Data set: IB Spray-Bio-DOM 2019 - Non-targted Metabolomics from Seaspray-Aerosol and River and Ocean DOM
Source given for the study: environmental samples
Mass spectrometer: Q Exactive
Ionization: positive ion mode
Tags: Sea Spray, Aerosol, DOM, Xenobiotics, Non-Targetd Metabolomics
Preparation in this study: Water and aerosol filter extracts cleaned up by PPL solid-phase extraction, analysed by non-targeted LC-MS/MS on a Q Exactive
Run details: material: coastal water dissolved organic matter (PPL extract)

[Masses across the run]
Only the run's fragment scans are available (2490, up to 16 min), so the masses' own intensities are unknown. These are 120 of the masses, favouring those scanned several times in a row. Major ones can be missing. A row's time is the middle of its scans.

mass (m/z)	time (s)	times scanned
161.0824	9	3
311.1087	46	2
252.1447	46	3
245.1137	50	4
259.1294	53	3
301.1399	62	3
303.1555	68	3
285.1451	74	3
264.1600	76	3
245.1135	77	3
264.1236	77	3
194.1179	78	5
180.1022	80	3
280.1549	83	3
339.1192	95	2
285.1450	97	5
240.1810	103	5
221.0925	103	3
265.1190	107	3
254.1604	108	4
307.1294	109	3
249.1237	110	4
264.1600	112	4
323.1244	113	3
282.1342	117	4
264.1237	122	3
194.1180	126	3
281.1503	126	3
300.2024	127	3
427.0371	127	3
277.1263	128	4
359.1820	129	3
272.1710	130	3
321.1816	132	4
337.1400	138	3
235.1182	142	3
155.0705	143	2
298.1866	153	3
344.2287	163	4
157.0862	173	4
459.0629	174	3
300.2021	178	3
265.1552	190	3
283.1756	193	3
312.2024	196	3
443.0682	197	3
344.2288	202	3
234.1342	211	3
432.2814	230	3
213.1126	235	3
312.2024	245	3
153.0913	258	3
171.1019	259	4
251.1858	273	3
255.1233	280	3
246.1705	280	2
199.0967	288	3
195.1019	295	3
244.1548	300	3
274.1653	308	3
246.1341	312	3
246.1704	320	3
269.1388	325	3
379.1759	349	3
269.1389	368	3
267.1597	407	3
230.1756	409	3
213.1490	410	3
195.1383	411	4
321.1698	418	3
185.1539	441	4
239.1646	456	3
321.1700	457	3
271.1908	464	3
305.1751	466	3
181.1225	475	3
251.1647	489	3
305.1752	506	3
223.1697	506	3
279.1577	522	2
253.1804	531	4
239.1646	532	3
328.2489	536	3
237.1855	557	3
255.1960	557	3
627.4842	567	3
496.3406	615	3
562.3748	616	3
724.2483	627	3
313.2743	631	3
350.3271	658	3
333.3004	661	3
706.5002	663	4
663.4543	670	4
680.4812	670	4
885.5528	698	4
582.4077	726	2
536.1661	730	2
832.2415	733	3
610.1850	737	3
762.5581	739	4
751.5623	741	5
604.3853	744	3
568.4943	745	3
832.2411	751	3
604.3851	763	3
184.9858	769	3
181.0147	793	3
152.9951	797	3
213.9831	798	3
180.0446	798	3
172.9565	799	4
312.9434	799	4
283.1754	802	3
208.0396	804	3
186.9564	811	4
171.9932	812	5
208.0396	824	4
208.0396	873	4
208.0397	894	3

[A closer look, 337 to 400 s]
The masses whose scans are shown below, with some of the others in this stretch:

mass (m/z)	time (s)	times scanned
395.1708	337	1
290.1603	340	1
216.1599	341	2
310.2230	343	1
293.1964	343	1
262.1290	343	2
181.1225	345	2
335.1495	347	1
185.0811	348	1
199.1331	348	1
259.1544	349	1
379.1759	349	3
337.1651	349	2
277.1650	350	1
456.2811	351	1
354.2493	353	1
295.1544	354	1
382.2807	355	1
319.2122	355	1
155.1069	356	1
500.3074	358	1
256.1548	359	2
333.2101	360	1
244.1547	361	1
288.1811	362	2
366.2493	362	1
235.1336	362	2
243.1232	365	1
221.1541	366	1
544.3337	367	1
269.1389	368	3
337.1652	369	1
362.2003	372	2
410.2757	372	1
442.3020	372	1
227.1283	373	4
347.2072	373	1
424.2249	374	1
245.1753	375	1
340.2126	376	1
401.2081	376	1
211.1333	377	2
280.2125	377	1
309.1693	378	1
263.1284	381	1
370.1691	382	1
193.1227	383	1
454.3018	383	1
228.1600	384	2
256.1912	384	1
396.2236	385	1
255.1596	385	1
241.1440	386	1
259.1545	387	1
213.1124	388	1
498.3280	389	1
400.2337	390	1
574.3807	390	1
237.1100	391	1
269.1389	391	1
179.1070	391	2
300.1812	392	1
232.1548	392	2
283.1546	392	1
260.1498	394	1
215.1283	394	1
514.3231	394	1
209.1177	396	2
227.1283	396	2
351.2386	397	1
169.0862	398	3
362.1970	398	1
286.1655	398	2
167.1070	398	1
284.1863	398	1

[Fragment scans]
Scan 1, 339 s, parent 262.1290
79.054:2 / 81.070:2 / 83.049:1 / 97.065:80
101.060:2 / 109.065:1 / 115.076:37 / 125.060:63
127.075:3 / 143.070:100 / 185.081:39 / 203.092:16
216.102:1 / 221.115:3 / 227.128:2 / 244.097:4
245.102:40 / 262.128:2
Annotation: The ion is C11H20NO6+. (p = 1.00)

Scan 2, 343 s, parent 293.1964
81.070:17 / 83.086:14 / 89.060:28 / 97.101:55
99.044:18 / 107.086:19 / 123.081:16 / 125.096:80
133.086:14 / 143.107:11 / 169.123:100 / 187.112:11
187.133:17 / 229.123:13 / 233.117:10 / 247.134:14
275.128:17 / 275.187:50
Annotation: Neutral losses: H2O to 275.187. Assigned product ions: 125.096 C8H13O+, 97.101 C7H13+. C14H29O6+; most likely C14H28O6 as [M+H]+. No structure assigned. (p = 0.99) Class: Fatty Acyls.

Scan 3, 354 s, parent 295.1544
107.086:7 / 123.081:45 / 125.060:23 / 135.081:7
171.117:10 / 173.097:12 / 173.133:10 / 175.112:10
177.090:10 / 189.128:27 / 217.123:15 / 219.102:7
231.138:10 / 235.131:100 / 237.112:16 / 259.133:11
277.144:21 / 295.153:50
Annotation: Neutral losses: H2O to 277.144, 2 H2O to 259.133, CH2O2 + H2O to 231.138. C16H23O5+; most likely C16H22O5 as [M+H]+. No structure assigned. This scan alone may not settle the call. (p = 0.83)

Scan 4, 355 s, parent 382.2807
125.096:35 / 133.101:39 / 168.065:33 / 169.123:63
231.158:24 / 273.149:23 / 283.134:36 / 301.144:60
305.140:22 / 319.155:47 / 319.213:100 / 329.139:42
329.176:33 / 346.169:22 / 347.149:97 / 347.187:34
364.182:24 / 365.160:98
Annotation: The ion is C18H40NO7+.

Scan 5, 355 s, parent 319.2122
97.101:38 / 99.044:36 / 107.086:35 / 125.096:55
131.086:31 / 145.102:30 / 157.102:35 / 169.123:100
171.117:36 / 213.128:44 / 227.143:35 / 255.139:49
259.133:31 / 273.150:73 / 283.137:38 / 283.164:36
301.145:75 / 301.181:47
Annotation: C16H31O6+; most likely C16H30O6 as [M+H]+. No structure assigned. (p = 0.89)

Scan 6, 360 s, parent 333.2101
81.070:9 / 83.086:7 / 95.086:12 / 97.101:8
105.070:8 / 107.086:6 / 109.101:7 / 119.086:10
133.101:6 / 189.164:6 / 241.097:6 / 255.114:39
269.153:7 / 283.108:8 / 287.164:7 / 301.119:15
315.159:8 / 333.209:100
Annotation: Low-mass fragments fit 119.086 C9H11+, 105.070 C8H9+, 97.101 C7H13+, 95.086 C7H11+, 81.070 C6H9+. No formula scored well. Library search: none.

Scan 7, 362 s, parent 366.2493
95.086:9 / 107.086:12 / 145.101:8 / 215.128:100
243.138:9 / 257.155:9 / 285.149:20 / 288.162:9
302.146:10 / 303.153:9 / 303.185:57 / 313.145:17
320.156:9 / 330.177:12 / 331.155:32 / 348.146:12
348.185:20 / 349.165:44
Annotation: Ion formula probably C17H36NO7+. Another ion of the same compound would help confirm this. Some main peaks are unassigned, so the spectrum may be mixed.

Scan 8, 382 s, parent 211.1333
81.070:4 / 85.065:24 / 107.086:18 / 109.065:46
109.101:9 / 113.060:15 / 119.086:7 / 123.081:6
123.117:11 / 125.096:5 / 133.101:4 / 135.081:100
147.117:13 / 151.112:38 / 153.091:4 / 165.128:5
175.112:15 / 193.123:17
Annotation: Fragments: 151.112 C10H15O+, 135.081 C9H11O+, 109.065 C7H9O+, 85.065 C5H9O+. The ion is C12H19O3+. (p = 1.00)

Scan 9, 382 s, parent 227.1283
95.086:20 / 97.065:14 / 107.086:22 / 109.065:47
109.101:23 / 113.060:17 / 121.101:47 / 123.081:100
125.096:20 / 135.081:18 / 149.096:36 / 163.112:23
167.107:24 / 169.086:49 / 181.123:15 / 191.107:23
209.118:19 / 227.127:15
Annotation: C12H19O4+; most likely C12H18O4 as [M+H]+. No structure assigned. (p = 0.84)

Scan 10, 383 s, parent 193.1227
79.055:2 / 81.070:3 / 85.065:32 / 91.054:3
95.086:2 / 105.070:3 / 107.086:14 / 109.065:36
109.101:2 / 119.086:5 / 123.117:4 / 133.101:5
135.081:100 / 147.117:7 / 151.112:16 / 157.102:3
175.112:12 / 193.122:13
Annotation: Peaks explained: 175.112 C12H15O+, 151.112 C10H15O+, 135.081 C9H11O+, 109.065 C7H9O+, 107.086 C8H11+, 85.065 C5H9O+. The ion is C12H17O2+. (p = 1.00)

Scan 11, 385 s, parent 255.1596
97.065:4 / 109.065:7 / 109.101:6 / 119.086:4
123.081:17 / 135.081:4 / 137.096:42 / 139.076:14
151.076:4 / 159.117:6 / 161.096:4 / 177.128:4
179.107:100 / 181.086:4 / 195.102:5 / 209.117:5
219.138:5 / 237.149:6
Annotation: The ion is C14H23O4+. (p = 1.00)

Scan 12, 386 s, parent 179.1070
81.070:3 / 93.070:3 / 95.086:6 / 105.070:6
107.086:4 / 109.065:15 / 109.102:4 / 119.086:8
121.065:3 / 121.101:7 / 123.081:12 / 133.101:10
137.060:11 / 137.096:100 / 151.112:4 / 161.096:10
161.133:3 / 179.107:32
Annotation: Assigned product ions: 137.096 C9H13O+, 137.060 C8H9O2+, 109.065 C7H9O+. The ion is C11H15O2+. (p = 1.00)

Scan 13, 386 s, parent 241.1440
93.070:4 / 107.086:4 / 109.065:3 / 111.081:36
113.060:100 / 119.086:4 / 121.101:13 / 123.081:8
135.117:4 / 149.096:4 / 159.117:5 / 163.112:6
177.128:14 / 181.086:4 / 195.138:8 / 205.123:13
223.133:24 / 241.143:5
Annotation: C13H21O4+; most likely C13H20O4 as [M+H]+. No structure assigned. (p = 0.79)

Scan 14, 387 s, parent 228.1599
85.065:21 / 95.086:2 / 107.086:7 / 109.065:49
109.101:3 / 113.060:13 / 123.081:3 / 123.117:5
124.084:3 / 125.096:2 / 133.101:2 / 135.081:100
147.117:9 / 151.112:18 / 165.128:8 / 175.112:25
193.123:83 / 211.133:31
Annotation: Assigned product ions: 211.133 C12H19O3+, 193.123 C12H17O2+, 175.112 C12H15O+, 135.081 C9H11O+, 109.065 C7H9O+, 85.065 C5H9O+. The ion is C12H22NO3+. (p = 1.00)

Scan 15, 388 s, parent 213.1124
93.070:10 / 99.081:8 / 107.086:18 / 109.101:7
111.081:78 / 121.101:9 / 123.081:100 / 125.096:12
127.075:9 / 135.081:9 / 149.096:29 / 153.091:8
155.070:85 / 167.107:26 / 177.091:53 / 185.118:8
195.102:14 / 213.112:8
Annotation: Fragment formulas: 177.091 C11H13O2+, 155.070 C8H11O3+, 149.096 C10H13O+, 111.081 C7H11O+. The ion is C11H17O4+. (p = 1.00)

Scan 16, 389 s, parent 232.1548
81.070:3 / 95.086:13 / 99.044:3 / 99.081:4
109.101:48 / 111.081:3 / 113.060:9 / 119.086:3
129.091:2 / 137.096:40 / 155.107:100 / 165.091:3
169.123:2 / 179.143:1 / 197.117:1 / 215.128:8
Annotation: Assigned product ions: 215.128 C11H19O4+, 155.107 C9H15O2+, 137.096 C9H13O+, 113.060 C6H9O2+, 109.101 C8H13+, 95.086 C7H11+. The ion is C11H22NO4+. (p = 1.00)

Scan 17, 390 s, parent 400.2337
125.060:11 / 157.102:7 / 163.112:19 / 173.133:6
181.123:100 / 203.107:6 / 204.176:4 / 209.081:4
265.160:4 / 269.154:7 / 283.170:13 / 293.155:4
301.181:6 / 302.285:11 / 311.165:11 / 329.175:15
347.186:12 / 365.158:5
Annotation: C20H34NO7+; most likely C20H30O7 as [M+NH4]+. No structure assigned. This scan alone may not settle the call. (p = 0.88)

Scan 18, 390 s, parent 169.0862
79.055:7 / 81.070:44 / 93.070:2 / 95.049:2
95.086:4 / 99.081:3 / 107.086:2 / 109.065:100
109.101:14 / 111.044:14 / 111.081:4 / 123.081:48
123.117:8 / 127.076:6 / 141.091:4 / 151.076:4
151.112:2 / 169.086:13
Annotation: The ion is C9H13O3+. (p = 1.00)

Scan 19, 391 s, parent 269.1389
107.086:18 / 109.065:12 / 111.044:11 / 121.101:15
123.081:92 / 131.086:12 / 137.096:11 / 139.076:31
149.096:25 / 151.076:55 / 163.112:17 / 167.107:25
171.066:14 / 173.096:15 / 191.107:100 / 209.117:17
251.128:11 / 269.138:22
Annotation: The ion is C14H21O5+. (p = 1.00)

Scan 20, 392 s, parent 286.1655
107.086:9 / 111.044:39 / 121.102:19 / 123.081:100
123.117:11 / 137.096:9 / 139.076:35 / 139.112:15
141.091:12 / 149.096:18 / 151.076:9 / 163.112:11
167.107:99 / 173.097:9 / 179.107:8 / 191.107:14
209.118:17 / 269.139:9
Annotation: The ion is C14H24NO5+. (p = 1.00)

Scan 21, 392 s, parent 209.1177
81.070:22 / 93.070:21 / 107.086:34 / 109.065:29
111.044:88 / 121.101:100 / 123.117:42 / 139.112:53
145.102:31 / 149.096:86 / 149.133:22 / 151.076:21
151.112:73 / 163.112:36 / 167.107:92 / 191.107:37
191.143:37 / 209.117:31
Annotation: The ion is C12H17O3+. (p = 1.00)

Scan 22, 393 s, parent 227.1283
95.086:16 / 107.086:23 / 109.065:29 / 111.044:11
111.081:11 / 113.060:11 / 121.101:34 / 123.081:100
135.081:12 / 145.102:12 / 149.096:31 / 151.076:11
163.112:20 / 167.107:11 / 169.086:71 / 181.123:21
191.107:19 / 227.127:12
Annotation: C12H19O4+; most likely C12H18O4 as [M+H]+. No structure assigned. (p = 0.84)

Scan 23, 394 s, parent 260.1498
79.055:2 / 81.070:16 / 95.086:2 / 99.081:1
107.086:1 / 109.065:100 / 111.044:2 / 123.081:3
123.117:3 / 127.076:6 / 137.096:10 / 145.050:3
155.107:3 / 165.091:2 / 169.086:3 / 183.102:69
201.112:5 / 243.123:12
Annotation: The ion is C12H22NO5+. (p = 0.99)

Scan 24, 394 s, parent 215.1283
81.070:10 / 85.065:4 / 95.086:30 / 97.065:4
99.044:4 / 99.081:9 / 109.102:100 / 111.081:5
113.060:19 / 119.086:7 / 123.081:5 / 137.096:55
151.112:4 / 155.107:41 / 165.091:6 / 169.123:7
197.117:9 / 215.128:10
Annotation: The ion is C11H19O4+. (p = 1.00)

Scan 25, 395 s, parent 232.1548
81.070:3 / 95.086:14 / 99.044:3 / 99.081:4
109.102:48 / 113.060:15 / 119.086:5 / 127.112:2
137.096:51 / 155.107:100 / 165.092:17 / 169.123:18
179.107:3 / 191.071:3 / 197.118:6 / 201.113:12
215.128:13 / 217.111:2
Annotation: The ion is C11H22NO4+. (p = 1.00)

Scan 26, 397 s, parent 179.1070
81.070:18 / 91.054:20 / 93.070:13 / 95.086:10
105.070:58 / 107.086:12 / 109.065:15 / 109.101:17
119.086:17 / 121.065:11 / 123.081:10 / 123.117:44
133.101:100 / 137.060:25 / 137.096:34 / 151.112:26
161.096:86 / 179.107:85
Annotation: Peaks explained: 161.096 C11H13O+, 133.101 C10H13+. The ion is C11H15O2+. (p = 1.00)

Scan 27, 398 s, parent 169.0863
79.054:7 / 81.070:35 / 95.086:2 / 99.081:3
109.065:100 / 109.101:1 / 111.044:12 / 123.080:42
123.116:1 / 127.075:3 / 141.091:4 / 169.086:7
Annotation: The ion is C9H13O3+. (p = 1.00)

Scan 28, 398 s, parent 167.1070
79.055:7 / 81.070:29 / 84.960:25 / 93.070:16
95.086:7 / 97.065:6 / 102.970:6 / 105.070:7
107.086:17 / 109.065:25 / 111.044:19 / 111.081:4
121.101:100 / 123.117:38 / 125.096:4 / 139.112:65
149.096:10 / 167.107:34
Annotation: C10H15O2+; most likely C10H14O2 as [M+H]+. No structure assigned. (p = 0.75)

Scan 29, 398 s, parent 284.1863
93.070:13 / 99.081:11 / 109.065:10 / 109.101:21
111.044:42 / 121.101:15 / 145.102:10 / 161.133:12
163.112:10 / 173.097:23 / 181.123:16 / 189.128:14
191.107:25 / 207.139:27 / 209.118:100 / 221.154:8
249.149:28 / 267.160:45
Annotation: C15H26NO4+; most likely C15H22O4 as [M+NH4]+. No structure assigned. (p = 1.00)

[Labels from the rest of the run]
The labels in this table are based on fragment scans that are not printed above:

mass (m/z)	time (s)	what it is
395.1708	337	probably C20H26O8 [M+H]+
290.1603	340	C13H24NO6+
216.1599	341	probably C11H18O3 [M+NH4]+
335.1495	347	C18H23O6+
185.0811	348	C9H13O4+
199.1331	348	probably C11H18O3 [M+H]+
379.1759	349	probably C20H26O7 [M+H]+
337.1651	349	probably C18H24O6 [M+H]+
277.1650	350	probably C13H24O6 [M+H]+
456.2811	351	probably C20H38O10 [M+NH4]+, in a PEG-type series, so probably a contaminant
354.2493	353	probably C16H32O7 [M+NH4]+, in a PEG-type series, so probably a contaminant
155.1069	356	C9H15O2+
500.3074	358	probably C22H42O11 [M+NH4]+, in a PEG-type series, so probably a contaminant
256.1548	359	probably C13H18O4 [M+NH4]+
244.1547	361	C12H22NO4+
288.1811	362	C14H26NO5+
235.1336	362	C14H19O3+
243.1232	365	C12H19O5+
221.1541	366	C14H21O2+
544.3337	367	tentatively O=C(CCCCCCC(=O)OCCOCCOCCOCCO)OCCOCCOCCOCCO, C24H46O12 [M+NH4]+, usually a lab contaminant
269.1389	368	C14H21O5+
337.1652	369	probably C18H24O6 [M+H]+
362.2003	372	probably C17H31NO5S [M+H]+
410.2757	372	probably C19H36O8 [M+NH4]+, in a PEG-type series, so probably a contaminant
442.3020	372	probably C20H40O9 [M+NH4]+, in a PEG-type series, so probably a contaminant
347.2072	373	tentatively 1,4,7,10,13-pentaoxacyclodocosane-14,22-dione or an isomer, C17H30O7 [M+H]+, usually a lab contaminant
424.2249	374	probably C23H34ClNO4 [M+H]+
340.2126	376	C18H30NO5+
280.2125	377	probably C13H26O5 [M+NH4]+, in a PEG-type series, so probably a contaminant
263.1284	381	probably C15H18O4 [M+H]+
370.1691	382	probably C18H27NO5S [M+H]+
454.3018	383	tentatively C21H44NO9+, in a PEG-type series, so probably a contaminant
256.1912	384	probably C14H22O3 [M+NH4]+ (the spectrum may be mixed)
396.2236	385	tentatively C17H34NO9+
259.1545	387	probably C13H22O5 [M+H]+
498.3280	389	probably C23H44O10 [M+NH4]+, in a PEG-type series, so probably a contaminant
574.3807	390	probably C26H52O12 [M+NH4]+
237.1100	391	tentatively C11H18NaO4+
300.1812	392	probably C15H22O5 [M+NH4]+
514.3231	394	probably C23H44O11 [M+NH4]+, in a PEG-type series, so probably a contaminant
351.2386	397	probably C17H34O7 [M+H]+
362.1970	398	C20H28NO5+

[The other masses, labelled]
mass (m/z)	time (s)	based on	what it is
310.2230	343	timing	probably [M+NH4]+ of the molecule that gives 293.1964 (C14H28O6)
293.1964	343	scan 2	probably C14H28O6 [M+H]+
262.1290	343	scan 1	C11H20NO6+
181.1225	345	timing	probably [M+H-H2O]+ of the molecule that gives 199.1331 (C11H18O3)
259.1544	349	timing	probably [M+H-H2O]+ of the molecule that gives 277.1650 (C13H24O6)
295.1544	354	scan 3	probably C16H22O5 [M+H]+
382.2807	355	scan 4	probably C18H40NO7+
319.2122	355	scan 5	probably C16H30O6 [M+H]+
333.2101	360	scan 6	unassigned
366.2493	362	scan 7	tentatively C17H36NO7+ (the spectrum may be mixed), in a PEG-type series, so probably a contaminant
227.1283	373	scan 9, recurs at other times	probably C12H18O4 [M+H]+ (perhaps background, or a peak's tail)
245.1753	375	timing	probably [M+H-H2O]+ of the molecule that gives 280.2125 (C13H26O5), in a PEG-type series, so probably a contaminant
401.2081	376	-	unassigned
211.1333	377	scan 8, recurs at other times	C12H19O3+ (perhaps background, or a peak's tail)
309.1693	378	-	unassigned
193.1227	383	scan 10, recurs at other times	C12H17O2+ (perhaps background, or a peak's tail)
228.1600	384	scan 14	C12H22NO3+
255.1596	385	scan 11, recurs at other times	C14H23O4+ (perhaps background, or a peak's tail)
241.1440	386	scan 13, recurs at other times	probably C13H20O4 [M+H]+ (perhaps background, or a peak's tail)
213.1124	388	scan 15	C11H17O4+
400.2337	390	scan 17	probably C20H30O7 [M+NH4]+
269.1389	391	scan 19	C14H21O5+
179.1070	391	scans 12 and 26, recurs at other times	C11H15O2+ (perhaps background, or a peak's tail)
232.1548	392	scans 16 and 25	C11H22NO4+
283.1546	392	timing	probably [M+H]+ of the molecule that gives 300.1812 (C15H22O5)
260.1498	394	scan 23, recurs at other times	C12H22NO5+ (perhaps background, or a peak's tail)
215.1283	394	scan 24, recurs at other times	C11H19O4+ (perhaps background, or a peak's tail)
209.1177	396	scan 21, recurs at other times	C12H17O3+ (perhaps background, or a peak's tail)
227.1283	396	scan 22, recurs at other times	probably C12H18O4 [M+H]+ (perhaps background, or a peak's tail)
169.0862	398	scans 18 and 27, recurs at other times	C9H13O3+ (perhaps background, or a peak's tail)
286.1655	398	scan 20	C14H24NO5+
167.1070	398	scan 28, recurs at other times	probably C10H14O2 [M+H]+ (perhaps background, or a peak's tail)
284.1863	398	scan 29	probably C15H22O4 [M+NH4]+

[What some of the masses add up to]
- At 343 s, 2 masses probably come from one molecule, C14H28O6: 293.1964 [M+H]+ and 310.2230 [M+NH4]+.
- At 348 s, 2 masses probably come from one molecule, C11H18O3: 199.1331 [M+H]+ and 181.1225 [M+H-H2O]+.
- At 350 s, 2 masses probably come from one molecule, C13H24O6: 277.1650 [M+H]+ and 259.1544 [M+H-H2O]+.
- At 377 s, 2 masses probably come from one molecule, C13H26O5, in a PEG-type series, so probably a contaminant: 280.2125 [M+NH4]+ and 245.1753 [M+H-H2O]+.
- At 392 s, 2 masses probably come from one molecule, C15H22O5: 300.1812 [M+NH4]+ and 283.1546 [M+H]+.